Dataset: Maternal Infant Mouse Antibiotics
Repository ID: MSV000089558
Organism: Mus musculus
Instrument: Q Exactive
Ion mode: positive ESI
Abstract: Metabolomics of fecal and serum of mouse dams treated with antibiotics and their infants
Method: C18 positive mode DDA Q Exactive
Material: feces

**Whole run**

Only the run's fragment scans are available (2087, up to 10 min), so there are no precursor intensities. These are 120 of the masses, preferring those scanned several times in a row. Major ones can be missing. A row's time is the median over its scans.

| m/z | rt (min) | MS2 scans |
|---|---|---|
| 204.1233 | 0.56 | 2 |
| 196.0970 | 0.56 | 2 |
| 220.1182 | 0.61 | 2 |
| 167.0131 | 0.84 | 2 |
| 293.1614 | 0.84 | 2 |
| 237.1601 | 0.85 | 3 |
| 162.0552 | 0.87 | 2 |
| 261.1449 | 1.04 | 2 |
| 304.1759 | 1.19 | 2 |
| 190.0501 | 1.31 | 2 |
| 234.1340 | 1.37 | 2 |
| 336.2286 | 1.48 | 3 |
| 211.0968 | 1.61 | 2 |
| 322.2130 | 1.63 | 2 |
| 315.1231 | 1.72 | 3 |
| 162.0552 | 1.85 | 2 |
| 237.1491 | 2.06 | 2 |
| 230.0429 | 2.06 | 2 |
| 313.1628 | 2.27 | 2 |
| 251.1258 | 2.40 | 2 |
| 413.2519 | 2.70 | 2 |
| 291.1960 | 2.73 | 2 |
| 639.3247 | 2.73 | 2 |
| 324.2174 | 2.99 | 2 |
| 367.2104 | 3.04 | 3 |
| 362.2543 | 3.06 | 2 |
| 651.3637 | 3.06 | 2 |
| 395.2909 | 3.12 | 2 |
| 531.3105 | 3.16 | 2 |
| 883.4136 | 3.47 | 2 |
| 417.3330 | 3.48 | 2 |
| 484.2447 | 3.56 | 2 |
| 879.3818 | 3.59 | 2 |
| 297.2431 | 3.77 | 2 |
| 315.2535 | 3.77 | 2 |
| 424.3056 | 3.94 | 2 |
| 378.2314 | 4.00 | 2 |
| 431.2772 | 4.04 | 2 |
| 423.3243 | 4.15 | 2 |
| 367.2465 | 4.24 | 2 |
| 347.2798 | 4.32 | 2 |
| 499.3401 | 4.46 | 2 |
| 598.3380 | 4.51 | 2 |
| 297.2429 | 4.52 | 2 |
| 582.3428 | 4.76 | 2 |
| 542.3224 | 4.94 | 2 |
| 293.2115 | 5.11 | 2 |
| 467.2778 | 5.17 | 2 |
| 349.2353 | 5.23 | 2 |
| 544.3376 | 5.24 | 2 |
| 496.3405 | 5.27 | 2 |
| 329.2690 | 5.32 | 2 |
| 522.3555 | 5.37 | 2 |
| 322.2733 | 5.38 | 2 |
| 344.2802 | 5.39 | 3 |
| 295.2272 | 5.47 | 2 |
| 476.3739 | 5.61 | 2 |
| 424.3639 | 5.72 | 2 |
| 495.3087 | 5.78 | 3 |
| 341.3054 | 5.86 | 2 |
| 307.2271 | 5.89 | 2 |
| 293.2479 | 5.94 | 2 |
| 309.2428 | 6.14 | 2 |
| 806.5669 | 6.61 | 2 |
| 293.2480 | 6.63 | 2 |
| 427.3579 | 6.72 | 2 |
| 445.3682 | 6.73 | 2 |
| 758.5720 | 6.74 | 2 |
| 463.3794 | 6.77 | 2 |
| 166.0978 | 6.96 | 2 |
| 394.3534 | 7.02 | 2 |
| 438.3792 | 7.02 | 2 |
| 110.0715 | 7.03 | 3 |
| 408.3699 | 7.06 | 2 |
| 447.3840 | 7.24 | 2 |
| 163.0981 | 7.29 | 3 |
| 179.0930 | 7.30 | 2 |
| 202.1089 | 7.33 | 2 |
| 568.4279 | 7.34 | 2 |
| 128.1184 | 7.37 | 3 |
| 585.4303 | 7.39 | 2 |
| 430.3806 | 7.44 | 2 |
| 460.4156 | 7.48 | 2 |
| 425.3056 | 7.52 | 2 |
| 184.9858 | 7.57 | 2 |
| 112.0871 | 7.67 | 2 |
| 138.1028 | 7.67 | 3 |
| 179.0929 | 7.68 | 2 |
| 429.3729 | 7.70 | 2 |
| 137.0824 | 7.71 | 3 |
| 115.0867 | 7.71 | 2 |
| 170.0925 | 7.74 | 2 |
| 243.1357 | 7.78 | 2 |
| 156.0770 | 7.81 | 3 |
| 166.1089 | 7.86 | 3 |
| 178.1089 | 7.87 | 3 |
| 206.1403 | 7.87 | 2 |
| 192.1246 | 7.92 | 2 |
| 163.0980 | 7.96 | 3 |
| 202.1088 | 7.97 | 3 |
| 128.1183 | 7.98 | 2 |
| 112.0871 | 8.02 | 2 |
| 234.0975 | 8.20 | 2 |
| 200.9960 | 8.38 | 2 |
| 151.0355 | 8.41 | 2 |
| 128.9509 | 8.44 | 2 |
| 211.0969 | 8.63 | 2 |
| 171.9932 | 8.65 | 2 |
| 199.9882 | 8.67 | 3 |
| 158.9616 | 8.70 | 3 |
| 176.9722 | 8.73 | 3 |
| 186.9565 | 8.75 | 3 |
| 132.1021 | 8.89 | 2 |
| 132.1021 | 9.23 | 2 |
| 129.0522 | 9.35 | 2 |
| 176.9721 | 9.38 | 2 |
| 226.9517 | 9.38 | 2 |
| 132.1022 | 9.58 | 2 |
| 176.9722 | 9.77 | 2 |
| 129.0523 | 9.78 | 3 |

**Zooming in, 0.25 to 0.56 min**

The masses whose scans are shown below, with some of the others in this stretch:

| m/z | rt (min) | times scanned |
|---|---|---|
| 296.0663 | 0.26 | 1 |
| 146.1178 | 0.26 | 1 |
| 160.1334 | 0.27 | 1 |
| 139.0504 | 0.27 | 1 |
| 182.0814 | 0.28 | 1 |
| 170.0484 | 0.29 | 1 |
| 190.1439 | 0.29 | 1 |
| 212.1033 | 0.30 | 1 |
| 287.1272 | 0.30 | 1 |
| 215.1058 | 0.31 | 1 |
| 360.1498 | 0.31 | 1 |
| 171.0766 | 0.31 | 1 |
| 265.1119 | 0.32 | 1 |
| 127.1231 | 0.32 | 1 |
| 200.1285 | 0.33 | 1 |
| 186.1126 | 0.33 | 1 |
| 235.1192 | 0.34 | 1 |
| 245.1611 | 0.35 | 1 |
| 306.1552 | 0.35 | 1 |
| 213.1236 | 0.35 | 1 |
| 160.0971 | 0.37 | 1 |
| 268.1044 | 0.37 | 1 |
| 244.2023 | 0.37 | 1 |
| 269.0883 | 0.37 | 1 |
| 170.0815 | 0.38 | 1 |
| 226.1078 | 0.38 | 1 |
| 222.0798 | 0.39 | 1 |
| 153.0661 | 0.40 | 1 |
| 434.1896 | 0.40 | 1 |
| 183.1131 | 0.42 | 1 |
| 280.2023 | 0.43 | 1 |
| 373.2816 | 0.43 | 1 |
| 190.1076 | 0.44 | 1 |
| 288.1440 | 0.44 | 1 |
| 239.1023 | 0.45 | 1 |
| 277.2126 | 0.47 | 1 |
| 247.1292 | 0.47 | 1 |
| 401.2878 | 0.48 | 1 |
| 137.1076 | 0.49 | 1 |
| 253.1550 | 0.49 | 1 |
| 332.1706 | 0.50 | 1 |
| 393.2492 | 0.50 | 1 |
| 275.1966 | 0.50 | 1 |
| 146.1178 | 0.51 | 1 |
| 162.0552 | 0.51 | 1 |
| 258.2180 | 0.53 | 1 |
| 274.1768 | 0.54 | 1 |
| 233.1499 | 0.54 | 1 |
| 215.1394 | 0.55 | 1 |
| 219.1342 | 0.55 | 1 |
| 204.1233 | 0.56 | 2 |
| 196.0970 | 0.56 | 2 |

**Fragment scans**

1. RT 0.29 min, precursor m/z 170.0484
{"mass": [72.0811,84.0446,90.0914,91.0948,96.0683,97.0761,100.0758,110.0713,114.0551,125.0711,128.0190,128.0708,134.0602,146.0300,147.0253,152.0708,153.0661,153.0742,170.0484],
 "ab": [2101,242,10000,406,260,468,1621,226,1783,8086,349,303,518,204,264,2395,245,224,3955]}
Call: C4H12NO4S+; most likely C4H11NO4S as [M+H]+. No structure assigned.

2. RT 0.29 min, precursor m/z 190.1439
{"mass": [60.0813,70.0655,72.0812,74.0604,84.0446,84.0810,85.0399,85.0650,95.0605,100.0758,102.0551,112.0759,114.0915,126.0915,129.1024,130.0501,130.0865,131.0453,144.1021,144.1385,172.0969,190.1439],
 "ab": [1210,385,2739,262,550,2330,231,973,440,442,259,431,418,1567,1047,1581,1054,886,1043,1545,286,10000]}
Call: C9H20NO3+; most likely C9H19NO3 as [M+H]+. No structure assigned. Estimated probability 0.71.
Peak formulas, by exact mass: 60.0813 C3H10N+ | 70.0655 C4H8N+ | 72.0812 C4H10N+ | 74.0604 C3H8NO+ | 84.0446 C4H6NO+ | 84.0810 C5H10N+ | 85.0650 C5H9O+ | 100.0758 C5H10NO+ loss of C4H10O2 | 102.0551 C4H8NO2+ loss of C5H12O | 112.0759 C6H10NO+ | 114.0915 C6H12NO+ loss of C3H8O2 | 126.0915 C7H12NO+ | 130.0865 C6H12NO2+ loss of C3H8O | 144.1021 C7H14NO2+ loss of C2H6O | 144.1385 C8H18NO+ loss of CH2O2 | 190.1439 C9H20NO3+ precursor
Candidates for C9H19NO3 [M+H]+, with the chance of each: C[N+](C)(C)C(CCCCO)C(=O)[O-] (in silico) (12%) | other (88%)

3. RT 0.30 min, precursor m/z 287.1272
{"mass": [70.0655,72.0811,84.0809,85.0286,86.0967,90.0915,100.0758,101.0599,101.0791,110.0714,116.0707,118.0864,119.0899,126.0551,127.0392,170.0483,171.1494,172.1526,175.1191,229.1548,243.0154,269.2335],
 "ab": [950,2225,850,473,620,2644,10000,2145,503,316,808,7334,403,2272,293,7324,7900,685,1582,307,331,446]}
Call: Small ions: 171.1494 C9H19N2O+, 126.0551 C6H8NO2+, 118.0864 C5H12NO2+, 116.0707 C5H10NO2+, 101.0599 C5H9O2+, 100.0758 C5H10NO+, 90.0915 C4H12NO+, 86.0967 C5H12N+, 84.0809 C5H10N+, 72.0811 C4H10N+, 70.0655 C4H8N+. Formula candidates: C12H20ClN4O2+, score 0.21. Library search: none.

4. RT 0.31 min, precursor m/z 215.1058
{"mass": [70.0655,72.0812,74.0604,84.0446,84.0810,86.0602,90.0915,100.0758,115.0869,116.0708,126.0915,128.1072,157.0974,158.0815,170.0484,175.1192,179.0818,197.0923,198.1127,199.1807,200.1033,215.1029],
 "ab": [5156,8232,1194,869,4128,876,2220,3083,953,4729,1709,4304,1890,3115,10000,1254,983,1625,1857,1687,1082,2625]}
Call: C9H15N2O4+; most likely C9H14N2O4 as [M+H]+. No structure assigned. Estimated probability 0.73.
Peak formulas, by exact mass: 70.0655 C4H8N+ | 72.0812 C4H10N+ | 74.0604 C3H8NO+ | 84.0446 C4H6NO+ | 84.0810 C5H10N+ | 86.0602 C4H8NO+ | 90.0915 C4H12NO+ | 100.0758 C5H10NO+ | 115.0869 C5H11N2O+ | 116.0708 C5H10NO2+ loss of C4H5NO2 | 126.0915 C7H12NO+ loss of C2H3NO3 | 128.1072 C7H14NO+ loss of C2HNO3 | 157.0974 C7H13N2O2+ loss of C2H2O2 | 158.0815 C7H12NO3+ loss of C2H3NO | 179.0818 C9H11N2O2+ loss of 2 H2O | 197.0923 C9H13N2O3+ loss of H2O | 215.1029 C9H15N2O4+ precursor

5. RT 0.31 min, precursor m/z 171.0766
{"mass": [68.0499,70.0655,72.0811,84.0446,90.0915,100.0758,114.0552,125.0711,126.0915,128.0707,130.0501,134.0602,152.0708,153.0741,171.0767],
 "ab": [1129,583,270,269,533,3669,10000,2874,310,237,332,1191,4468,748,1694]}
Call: C7H11N2O3+; most likely C7H10N2O3 as [M+H]+. No structure assigned. Estimated probability 0.84. Likely class: Carboxylic acids and derivatives.
Peak formulas, by exact mass: 68.0499 C4H6N+ | 70.0655 C4H8N+ | 100.0758 C5H10NO+ loss of C2HNO2 | 114.0552 C5H8NO2+ loss of C2H3NO | 125.0711 C6H9N2O+ loss of CH2O2 | 171.0767 C7H11N2O3+ precursor

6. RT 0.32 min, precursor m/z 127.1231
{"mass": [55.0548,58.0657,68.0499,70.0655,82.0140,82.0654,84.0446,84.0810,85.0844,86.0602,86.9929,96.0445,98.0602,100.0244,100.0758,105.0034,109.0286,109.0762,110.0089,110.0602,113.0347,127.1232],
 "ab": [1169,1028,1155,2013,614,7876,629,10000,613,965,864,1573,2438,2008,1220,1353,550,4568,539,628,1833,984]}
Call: C7H15N2+; most likely C7H14N2 as [M+H]+. No structure assigned. Estimated probability 0.81.
Peak formulas, by exact mass: 55.0548 C4H7+ loss of C3H8N2 | 58.0657 C3H8N+ loss of C4H7N | 68.0499 C4H6N+ loss of C3H9N | 70.0655 C4H8N+ loss of C3H7N | 82.0654 C5H8N+ loss of C2H7N | 84.0810 C5H10N+ loss of C2H5N | 127.1232 C7H15N2+ precursor

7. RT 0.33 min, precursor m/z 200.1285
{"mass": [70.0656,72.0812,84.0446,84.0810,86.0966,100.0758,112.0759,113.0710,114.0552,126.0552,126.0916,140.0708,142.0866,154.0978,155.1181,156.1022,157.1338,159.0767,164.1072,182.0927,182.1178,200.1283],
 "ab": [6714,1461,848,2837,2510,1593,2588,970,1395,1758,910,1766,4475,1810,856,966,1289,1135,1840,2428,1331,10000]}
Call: C10H18NO3+; most likely C10H17NO3 as [M+H]+. No structure assigned. Estimated probability 0.73.
Peak formulas, by exact mass: 70.0656 C4H8N+ | 72.0812 C4H10N+ | 84.0446 C4H6NO+ | 84.0810 C5H10N+ | 86.0966 C5H12N+ | 100.0758 C5H10NO+ | 112.0759 C6H10NO+ loss of C4H8O2 | 114.0552 C5H8NO2+ loss of C5H10O | 126.0552 C6H8NO2+ loss of C4H10O | 126.0916 C7H12NO+ loss of C3H6O2 | 140.0708 C7H10NO2+ loss of C3H8O | 142.0866 C7H12NO2+ loss of C3H6O | 156.1022 C8H14NO2+ loss of C2H4O | 164.1072 C10H14NO+ loss of 2 H2O | 182.1178 C10H16NO2+ loss of H2O | 200.1283 C10H18NO3+ precursor

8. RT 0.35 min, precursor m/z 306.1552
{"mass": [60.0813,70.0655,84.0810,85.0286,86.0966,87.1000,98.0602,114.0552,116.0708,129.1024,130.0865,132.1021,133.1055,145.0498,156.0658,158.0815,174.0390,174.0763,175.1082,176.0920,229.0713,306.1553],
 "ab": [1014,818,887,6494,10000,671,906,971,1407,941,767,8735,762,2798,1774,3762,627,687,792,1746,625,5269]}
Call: Tentative composition C13H24NO7+. This spectrum alone may not be enough to confirm it. Estimated probability 0.64.
Peak formulas, by exact mass: 60.0813 C3H10N+ | 70.0655 C4H8N+ | 84.0810 C5H10N+ | 85.0286 C4H5O2+ | 86.0966 C5H12N+ | 98.0602 C5H8NO+ | 114.0552 C5H8NO2+ | 116.0708 C5H10NO2+ | 130.0865 C6H12NO2+ | 132.1021 C6H14NO2+ | 145.0498 C6H9O4+ | 156.0658 C7H10NO3+ | 158.0815 C7H12NO3+ | 174.0763 C7H12NO4+ | 176.0920 C7H14NO4+ | 229.0713 C10H13O6+ | 306.1553 C13H24NO7+ precursor

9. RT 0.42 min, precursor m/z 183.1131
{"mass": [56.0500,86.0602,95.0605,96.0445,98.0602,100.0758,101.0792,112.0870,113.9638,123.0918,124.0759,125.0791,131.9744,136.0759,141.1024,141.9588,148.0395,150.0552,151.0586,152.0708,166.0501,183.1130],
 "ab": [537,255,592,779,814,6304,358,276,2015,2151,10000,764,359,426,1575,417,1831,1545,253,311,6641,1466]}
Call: Ion formula C9H15N2O2+; adduct and structure open. This scan alone may not settle the call. Estimated probability 0.95.
Peak formulas, by exact mass: 56.0500 C3H6N+ | 95.0605 C5H7N2+ loss of C4H8O2 | 96.0445 C5H6NO+ loss of C4H9NO | 98.0602 C5H8NO+ loss of C4H7NO | 100.0758 C5H10NO+ loss of C4H5NO | 123.0918 C7H11N2+ loss of C2H4O2 | 124.0759 C7H10NO+ loss of C2H5NO | 136.0759 C8H10NO+ loss of CH5NO | 141.1024 C7H13N2O+ loss of C2H2O | 183.1130 C9H15N2O2+ precursor
Candidates for C9H14N2O2 [M+H]+, with the chance of each: CC(=O)NCCCN1CC=CC1=O (in silico) (7%) | CC#CC(=O)NCCCNC(C)=O (in silico) (3%) | other (90%)

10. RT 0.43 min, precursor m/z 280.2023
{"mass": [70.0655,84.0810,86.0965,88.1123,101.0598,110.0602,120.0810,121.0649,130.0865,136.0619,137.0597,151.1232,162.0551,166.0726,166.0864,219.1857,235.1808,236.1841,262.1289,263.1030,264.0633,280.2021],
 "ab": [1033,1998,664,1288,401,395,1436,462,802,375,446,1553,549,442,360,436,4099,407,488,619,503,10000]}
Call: Tentative composition C15H26N3O2+. Estimated probability 0.53.
Peak formulas, by exact mass: 70.0655 C4H8N+ | 84.0810 C5H10N+ | 86.0965 C5H12N+ | 88.1123 C5H14N+ | 101.0598 C5H9O2+ | 110.0602 C6H8NO+ | 120.0810 C8H10N+ | 121.0649 C8H9O+ | 130.0865 C6H12NO2+ | 137.0597 C8H9O2+ | 151.1232 C9H15N2+ | 166.0864 C9H12NO2+ | 219.1857 C14H23N2+ loss of CH3NO2 | 235.1808 C14H23N2O+ loss of CH3NO | 280.2021 C15H26N3O2+ precursor

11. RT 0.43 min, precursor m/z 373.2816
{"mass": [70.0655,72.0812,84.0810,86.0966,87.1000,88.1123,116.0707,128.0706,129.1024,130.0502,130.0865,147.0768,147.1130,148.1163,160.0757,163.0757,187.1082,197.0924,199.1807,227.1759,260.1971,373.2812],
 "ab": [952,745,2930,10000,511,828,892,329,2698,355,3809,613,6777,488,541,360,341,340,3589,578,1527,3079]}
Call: [M+H]+, C18H36N4O4, CCC(C)C(N)C(=O)NC(C(=O)NC(CCCCN)C(=O)O)C(C)CC, isoleucylisoleucyllysine [level 2] Isomers are not excluded.
Peak formulas, by exact mass: 70.0655 C4H8N+ | 72.0812 C4H10N+ | 84.0810 C5H10N+ | 86.0966 C5H12N+ | 116.0707 C5H10NO2+ | 128.0706 C6H10NO2+ | 129.1024 C6H13N2O+ | 130.0502 C5H8NO3+ | 130.0865 C6H12NO2+ | 147.1130 C6H15N2O2+ | 199.1807 C11H23N2O+ | 227.1759 C12H23N2O2+ | 260.1971 C12H26N3O3+ | 373.2812 C18H37N4O4+ precursor

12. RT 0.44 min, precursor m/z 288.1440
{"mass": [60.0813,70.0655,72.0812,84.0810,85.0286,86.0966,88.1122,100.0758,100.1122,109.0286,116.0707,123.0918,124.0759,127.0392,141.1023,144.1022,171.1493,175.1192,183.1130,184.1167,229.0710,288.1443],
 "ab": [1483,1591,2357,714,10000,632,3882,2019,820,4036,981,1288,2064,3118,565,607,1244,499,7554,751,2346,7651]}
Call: Tentative composition C13H22NO6+. Estimated probability 0.54.
Peak formulas, by exact mass: 60.0813 C3H10N+ | 70.0655 C4H8N+ | 72.0812 C4H10N+ | 84.0810 C5H10N+ | 85.0286 C4H5O2+ | 86.0966 C5H12N+ | 88.1122 C5H14N+ | 100.0758 C5H10NO+ | 100.1122 C6H14N+ | 109.0286 C6H5O2+ | 116.0707 C5H10NO2+ | 124.0759 C7H10NO+ | 127.0392 C6H7O3+ | 144.1022 C7H14NO2+ | 229.0710 C10H13O6+ loss of C3H9N | 288.1443 C13H22NO6+ precursor

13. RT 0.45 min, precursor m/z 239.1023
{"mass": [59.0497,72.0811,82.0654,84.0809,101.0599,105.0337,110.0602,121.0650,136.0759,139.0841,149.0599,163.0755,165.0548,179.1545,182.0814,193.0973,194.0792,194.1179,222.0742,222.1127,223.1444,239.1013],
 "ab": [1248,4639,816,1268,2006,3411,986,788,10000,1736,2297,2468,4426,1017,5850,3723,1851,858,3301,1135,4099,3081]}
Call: [M+H]+ of C11H14N2O4; a weak lead is Gly-Tyr, NCC(=O)NC(Cc1ccc(O)cc1)C(=O)O or something close to it. Estimated probability 0.62. Likely class: Carboxylic acids and derivatives.
Peak formulas, by exact mass: 59.0497 C3H7O+ | 72.0811 C4H10N+ | 82.0654 C5H8N+ | 84.0809 C5H10N+ | 101.0599 C5H9O2+ | 105.0337 C7H5O+ | 110.0602 C6H8NO+ | 121.0650 C8H9O+ | 136.0759 C8H10NO+ | 149.0599 C9H9O2+ loss of C2H6N2O2 | 163.0755 C10H11O2+ loss of CH4N2O2 | 165.0548 C9H9O3+ loss of C2H6N2O | 182.0814 C9H12NO3+ loss of C2H3NO | 193.0973 C10H13N2O2+ loss of CH2O2 | 239.1013 C11H15N2O4+ precursor

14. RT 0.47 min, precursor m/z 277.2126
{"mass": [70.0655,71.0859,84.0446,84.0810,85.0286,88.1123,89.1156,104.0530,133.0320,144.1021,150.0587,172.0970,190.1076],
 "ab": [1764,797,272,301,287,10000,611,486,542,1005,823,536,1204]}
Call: Small ions: 144.1021 C7H14NO2+, 88.1123 C5H14N+, 71.0859 C5H11+, 70.0655 C4H8N+. Formula candidates: C13H29N2O4+, score 0.26. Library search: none.

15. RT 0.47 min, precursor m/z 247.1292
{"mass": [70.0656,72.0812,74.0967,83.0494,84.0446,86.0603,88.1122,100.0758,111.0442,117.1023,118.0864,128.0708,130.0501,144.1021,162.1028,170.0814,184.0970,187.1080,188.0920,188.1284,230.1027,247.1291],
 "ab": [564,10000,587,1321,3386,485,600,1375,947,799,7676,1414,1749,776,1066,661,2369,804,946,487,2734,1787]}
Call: Tentatively gamma-glutamylvaline, CC(C)C(NC(=O)CCC(N)C(=O)O)C(=O)O (C10H18N2O5, [M+H]+). Estimated probability 0.66. Likely class: Carboxylic acids and derivatives.
Peak formulas, by exact mass: 70.0656 C4H8N+ | 72.0812 C4H10N+ | 74.0967 C4H12N+ | 83.0494 C5H7O+ | 84.0446 C4H6NO+ | 86.0603 C4H8NO+ | 88.1122 C5H14N+ | 100.0758 C5H10NO+ | 111.0442 C6H7O2+ | 117.1023 C5H13N2O+ | 118.0864 C5H12NO2+ | 128.0708 C6H10NO2+ | 130.0501 C5H8NO3+ | 144.1021 C7H14NO2+ | 170.0814 C8H12NO3+ loss of C2H7NO2 | 184.0970 C9H14NO3+ loss of CH5NO2 | 187.1080 C8H15N2O3+ loss of C2H4O2 | 188.0920 C8H14NO4+ loss of C2H5NO | 188.1284 C9H18NO3+ loss of CHNO2 | 230.1027 C10H16NO5+ loss of NH3 | 247.1291 C10H19N2O5+ precursor
Candidates for C10H18N2O5 [M+H]+, with the chance of each: gamma-glutamylvaline, CC(C)C(NC(=O)CCC(N)C(=O)O)C(=O)O (66%) | 2-amino-5-[[(1S)-1-carboxybutyl]amino]-5-oxopentanoic acid, CCCC(NC(=O)CCC(N)C(=O)O)C(=O)O (4%) | other (30%)

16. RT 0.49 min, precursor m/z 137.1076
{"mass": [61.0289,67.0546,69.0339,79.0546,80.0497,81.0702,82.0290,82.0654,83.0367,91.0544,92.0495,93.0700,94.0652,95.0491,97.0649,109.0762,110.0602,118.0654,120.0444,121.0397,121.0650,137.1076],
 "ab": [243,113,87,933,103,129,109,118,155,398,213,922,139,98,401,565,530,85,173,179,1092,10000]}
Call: C8H13N2+; most likely C8H12N2 as [M+H]+. No structure assigned. Estimated probability 0.80.
Peak formulas, by exact mass: 67.0546 C5H7+ loss of C3H6N2 | 79.0546 C6H7+ loss of C2H6N2 | 80.0497 C5H6N+ loss of C3H7N | 81.0702 C6H9+ loss of C2H4N2 | 82.0654 C5H8N+ loss of C3H5N | 91.0544 C7H7+ loss of CH6N2 | 92.0495 C6H6N+ loss of C2H7N | 93.0700 C7H9+ loss of CH4N2 | 94.0652 C6H8N+ loss of C2H5N | 109.0762 C6H9N2+ loss of C2H4 | 137.1076 C8H13N2+ precursor

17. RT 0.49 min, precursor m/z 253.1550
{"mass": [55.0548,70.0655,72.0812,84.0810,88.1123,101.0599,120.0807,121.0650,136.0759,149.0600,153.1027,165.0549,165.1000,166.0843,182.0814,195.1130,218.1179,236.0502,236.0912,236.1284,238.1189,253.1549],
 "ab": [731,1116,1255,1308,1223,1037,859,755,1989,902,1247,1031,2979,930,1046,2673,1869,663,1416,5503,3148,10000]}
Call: C13H21N2O3+; most likely C13H20N2O3 as [M+H]+. No structure assigned. Estimated probability 0.74.
Peak formulas, by exact mass: 55.0548 C4H7+ | 70.0655 C4H8N+ | 72.0812 C4H10N+ | 84.0810 C5H10N+ | 88.1123 C5H14N+ | 101.0599 C5H9O2+ | 120.0807 C8H10N+ | 121.0650 C8H9O+ | 136.0759 C8H10NO+ | 149.0600 C9H9O2+ | 153.1027 C8H13N2O+ | 165.0549 C9H9O3+ loss of C4H12N2 | 182.0814 C9H12NO3+ loss of C4H9N | 195.1130 C10H15N2O2+ loss of C3H6O | 218.1179 C13H16NO2+ loss of H2O + NH3 | 236.1284 C13H18NO3+ loss of NH3 | 253.1549 C13H21N2O3+ precursor
Candidates for C13H20N2O3 [M+H]+, with the chance of each: N-(4-aminobutyl)-3-(3,4-dihydroxyphenyl)propanimidic acid, NCCCCNC(=O)CCc1ccc(O)c(O)c1 (44%) | NCCCCNC(Cc1ccc(O)cc1)C(=O)O (8%) | other (48%)

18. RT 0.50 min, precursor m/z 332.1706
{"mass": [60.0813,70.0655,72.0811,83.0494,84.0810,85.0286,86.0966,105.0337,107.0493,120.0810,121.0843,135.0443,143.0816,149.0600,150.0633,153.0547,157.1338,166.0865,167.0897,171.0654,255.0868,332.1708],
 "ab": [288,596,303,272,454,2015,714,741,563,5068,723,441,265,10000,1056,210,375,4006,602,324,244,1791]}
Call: Tentative composition C15H26NO7+. Estimated probability 0.53.
Peak formulas, by exact mass: 70.0655 C4H8N+ | 84.0810 C5H10N+ | 85.0286 C4H5O2+ | 86.0966 C5H12N+ | 105.0337 C7H5O+ | 107.0493 C7H7O+ | 120.0810 C8H10N+ | 135.0443 C8H7O2+ | 149.0600 C9H9O2+ | 166.0865 C9H12NO2+ | 332.1708 C15H26NO7+ precursor
Candidates for C15H25NO7 [M+H]+, with the chance of each: CCCCC(=O)NCC(O)C(O)C1OC(C(=O)O)=CC(O)C1C (9%) | CC(C)CC(=O)NCC(O)C(O)C1OC(C(=O)O)=CC(O)C1C (4%) | other (87%)

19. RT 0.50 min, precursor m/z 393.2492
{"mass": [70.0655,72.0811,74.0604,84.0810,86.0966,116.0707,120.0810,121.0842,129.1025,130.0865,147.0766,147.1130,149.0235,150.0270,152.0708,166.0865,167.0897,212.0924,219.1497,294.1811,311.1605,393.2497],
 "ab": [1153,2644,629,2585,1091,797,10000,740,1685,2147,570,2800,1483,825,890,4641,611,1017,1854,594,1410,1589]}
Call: [M+H]+ of C20H32N4O4; a weak lead is phenylalanylvalyllysine, CC(C)C(NC(=O)C(N)Cc1ccccc1)C(=O)NC(CCCCN)C(=O)O or something close to it. Estimated probability 0.51.
Peak formulas, by exact mass: 70.0655 C4H8N+ | 72.0811 C4H10N+ | 74.0604 C3H8NO+ | 84.0810 C5H10N+ | 86.0966 C5H12N+ | 116.0707 C5H10NO2+ | 120.0810 C8H10N+ | 129.1025 C6H13N2O+ | 130.0865 C6H12NO2+ | 147.0766 C5H11N2O3+ | 147.1130 C6H15N2O2+ | 149.0235 C8H5O3+ | 152.0708 C8H10NO2+ | 166.0865 C9H12NO2+ | 212.0924 C10H14NO4+ | 219.1497 C13H19N2O+ | 294.1811 C15H24N3O3+ loss of C5H9NO | 393.2497 C20H33N4O4+ precursor
Candidates for C20H32N4O4 [M+H]+, with the chance of each: phenylalanylvalyllysine, CC(C)C(NC(=O)C(N)Cc1ccccc1)C(=O)NC(CCCCN)C(=O)O (11%) | valylphenylalanyllysine, CC(C)C(N)C(=O)NC(Cc1ccccc1)C(=O)NC(CCCCN)C(=O)O (4%) | other (85%)

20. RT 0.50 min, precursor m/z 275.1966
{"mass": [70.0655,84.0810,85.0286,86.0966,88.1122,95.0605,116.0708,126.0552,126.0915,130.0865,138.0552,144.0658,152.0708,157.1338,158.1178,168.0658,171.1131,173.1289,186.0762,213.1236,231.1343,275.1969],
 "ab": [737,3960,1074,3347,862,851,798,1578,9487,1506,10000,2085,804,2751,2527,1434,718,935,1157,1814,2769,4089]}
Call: Tentative composition C13H27N2O4+. Estimated probability 0.70.
Peak formulas, by exact mass: 70.0655 C4H8N+ | 84.0810 C5H10N+ | 85.0286 C4H5O2+ | 86.0966 C5H12N+ | 88.1122 C5H14N+ | 95.0605 C5H7N2+ | 116.0708 C5H10NO2+ | 126.0552 C6H8NO2+ | 126.0915 C7H12NO+ | 130.0865 C6H12NO2+ | 138.0552 C7H8NO2+ | 144.0658 C6H10NO3+ | 157.1338 C8H17N2O+ | 158.1178 C8H16NO2+ | 171.1131 C8H15N2O2+ | 173.1289 C8H17N2O2+ | 213.1236 C10H17N2O3+ | 231.1343 C10H19N2O4+ loss of C3H8 | 275.1969 C13H27N2O4+ precursor

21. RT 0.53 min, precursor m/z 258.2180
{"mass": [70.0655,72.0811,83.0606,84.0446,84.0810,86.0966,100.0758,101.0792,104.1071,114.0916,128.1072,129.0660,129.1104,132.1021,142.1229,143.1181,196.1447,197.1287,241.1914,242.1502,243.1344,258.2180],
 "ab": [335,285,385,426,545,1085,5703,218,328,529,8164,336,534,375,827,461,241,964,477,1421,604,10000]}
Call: C13H28N3O2+; most likely C13H27N3O2 as [M+H]+. No structure assigned. Estimated probability 0.89.
Peak formulas, by exact mass: 70.0655 C4H8N+ | 83.0606 C4H7N2+ | 84.0446 C4H6NO+ | 84.0810 C5H10N+ | 86.0966 C5H12N+ | 100.0758 C5H10NO+ | 104.1071 C5H14NO+ | 114.0916 C6H12NO+ | 128.1072 C7H14NO+ | 129.0660 C5H9N2O2+ | 132.1021 C6H14NO2+ | 142.1229 C8H16NO+ | 143.1181 C7H15N2O+ | 241.1914 C13H25N2O2+ loss of NH3 | 258.2180 C13H28N3O2+ precursor
Candidates for C13H27N3O2 [M+H]+, with the chance of each: CCCC(=O)NCCCCNCCCNC(C)=O (in silico) (12%) | CCCC(=O)NCCCNCCCCNC(C)=O (in silico) (5%) | other (83%)

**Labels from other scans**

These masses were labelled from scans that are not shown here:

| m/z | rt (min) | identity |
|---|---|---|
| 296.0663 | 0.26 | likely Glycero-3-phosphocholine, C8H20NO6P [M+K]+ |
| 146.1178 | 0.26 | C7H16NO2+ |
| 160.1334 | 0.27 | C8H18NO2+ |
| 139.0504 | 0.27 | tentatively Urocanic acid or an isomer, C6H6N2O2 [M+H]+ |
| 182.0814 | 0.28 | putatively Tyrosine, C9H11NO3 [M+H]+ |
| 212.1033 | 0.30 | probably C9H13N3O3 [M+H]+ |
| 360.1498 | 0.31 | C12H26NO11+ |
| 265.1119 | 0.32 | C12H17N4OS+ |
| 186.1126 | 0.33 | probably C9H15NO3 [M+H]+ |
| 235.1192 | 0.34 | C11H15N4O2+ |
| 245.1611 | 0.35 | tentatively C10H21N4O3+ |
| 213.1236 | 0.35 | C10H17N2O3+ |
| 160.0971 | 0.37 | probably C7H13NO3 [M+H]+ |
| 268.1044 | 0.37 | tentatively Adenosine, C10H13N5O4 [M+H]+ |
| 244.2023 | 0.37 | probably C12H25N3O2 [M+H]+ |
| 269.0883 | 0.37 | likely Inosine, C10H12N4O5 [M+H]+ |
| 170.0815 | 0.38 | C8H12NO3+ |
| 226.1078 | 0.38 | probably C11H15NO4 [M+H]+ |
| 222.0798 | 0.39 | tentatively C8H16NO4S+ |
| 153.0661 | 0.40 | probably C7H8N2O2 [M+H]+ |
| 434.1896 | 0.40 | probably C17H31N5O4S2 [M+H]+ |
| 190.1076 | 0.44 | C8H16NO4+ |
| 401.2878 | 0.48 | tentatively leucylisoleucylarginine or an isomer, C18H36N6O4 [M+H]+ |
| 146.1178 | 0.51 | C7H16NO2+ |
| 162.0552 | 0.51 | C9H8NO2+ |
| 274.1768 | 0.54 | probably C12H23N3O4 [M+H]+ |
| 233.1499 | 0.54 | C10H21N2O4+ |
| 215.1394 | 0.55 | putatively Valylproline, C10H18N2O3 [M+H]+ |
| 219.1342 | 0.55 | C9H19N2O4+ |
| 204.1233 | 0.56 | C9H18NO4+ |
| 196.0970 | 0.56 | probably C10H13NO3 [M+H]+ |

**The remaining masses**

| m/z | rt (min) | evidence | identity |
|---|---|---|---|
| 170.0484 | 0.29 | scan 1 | probably C4H11NO4S [M+H]+ |
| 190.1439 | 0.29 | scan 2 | probably C9H19NO3 [M+H]+ |
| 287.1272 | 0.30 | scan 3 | no label |
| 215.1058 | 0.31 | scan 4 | probably C9H14N2O4 [M+H]+ |
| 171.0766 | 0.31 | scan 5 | probably C7H10N2O3 [M+H]+ |
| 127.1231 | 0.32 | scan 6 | probably C7H14N2 [M+H]+ |
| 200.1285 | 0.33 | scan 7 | probably C10H17NO3 [M+H]+ |
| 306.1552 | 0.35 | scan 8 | tentatively C13H24NO7+ |
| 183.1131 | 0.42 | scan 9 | probably C9H15N2O2+ |
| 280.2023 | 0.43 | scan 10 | tentatively C15H26N3O2+ |
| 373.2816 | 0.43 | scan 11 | putatively isoleucylisoleucyllysine or an isomer, C18H36N4O4 [M+H]+ |
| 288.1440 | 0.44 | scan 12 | tentatively C13H22NO6+ |
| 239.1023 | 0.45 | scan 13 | tentatively Gly-Tyr or an isomer, C11H14N2O4 [M+H]+ |
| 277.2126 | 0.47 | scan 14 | no label |
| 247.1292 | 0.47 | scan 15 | tentatively gamma-glutamylvaline, C10H18N2O5 [M+H]+ |
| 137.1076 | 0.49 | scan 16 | probably C8H12N2 [M+H]+ |
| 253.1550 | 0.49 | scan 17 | probably C13H20N2O3 [M+H]+ |
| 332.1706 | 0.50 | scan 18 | tentatively C15H26NO7+ |
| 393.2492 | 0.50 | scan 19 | tentatively phenylalanylvalyllysine or an isomer, C20H32N4O4 [M+H]+ |
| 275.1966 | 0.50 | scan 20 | tentatively C13H27N2O4+ |
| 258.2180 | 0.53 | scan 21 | probably C13H27N3O2 [M+H]+ |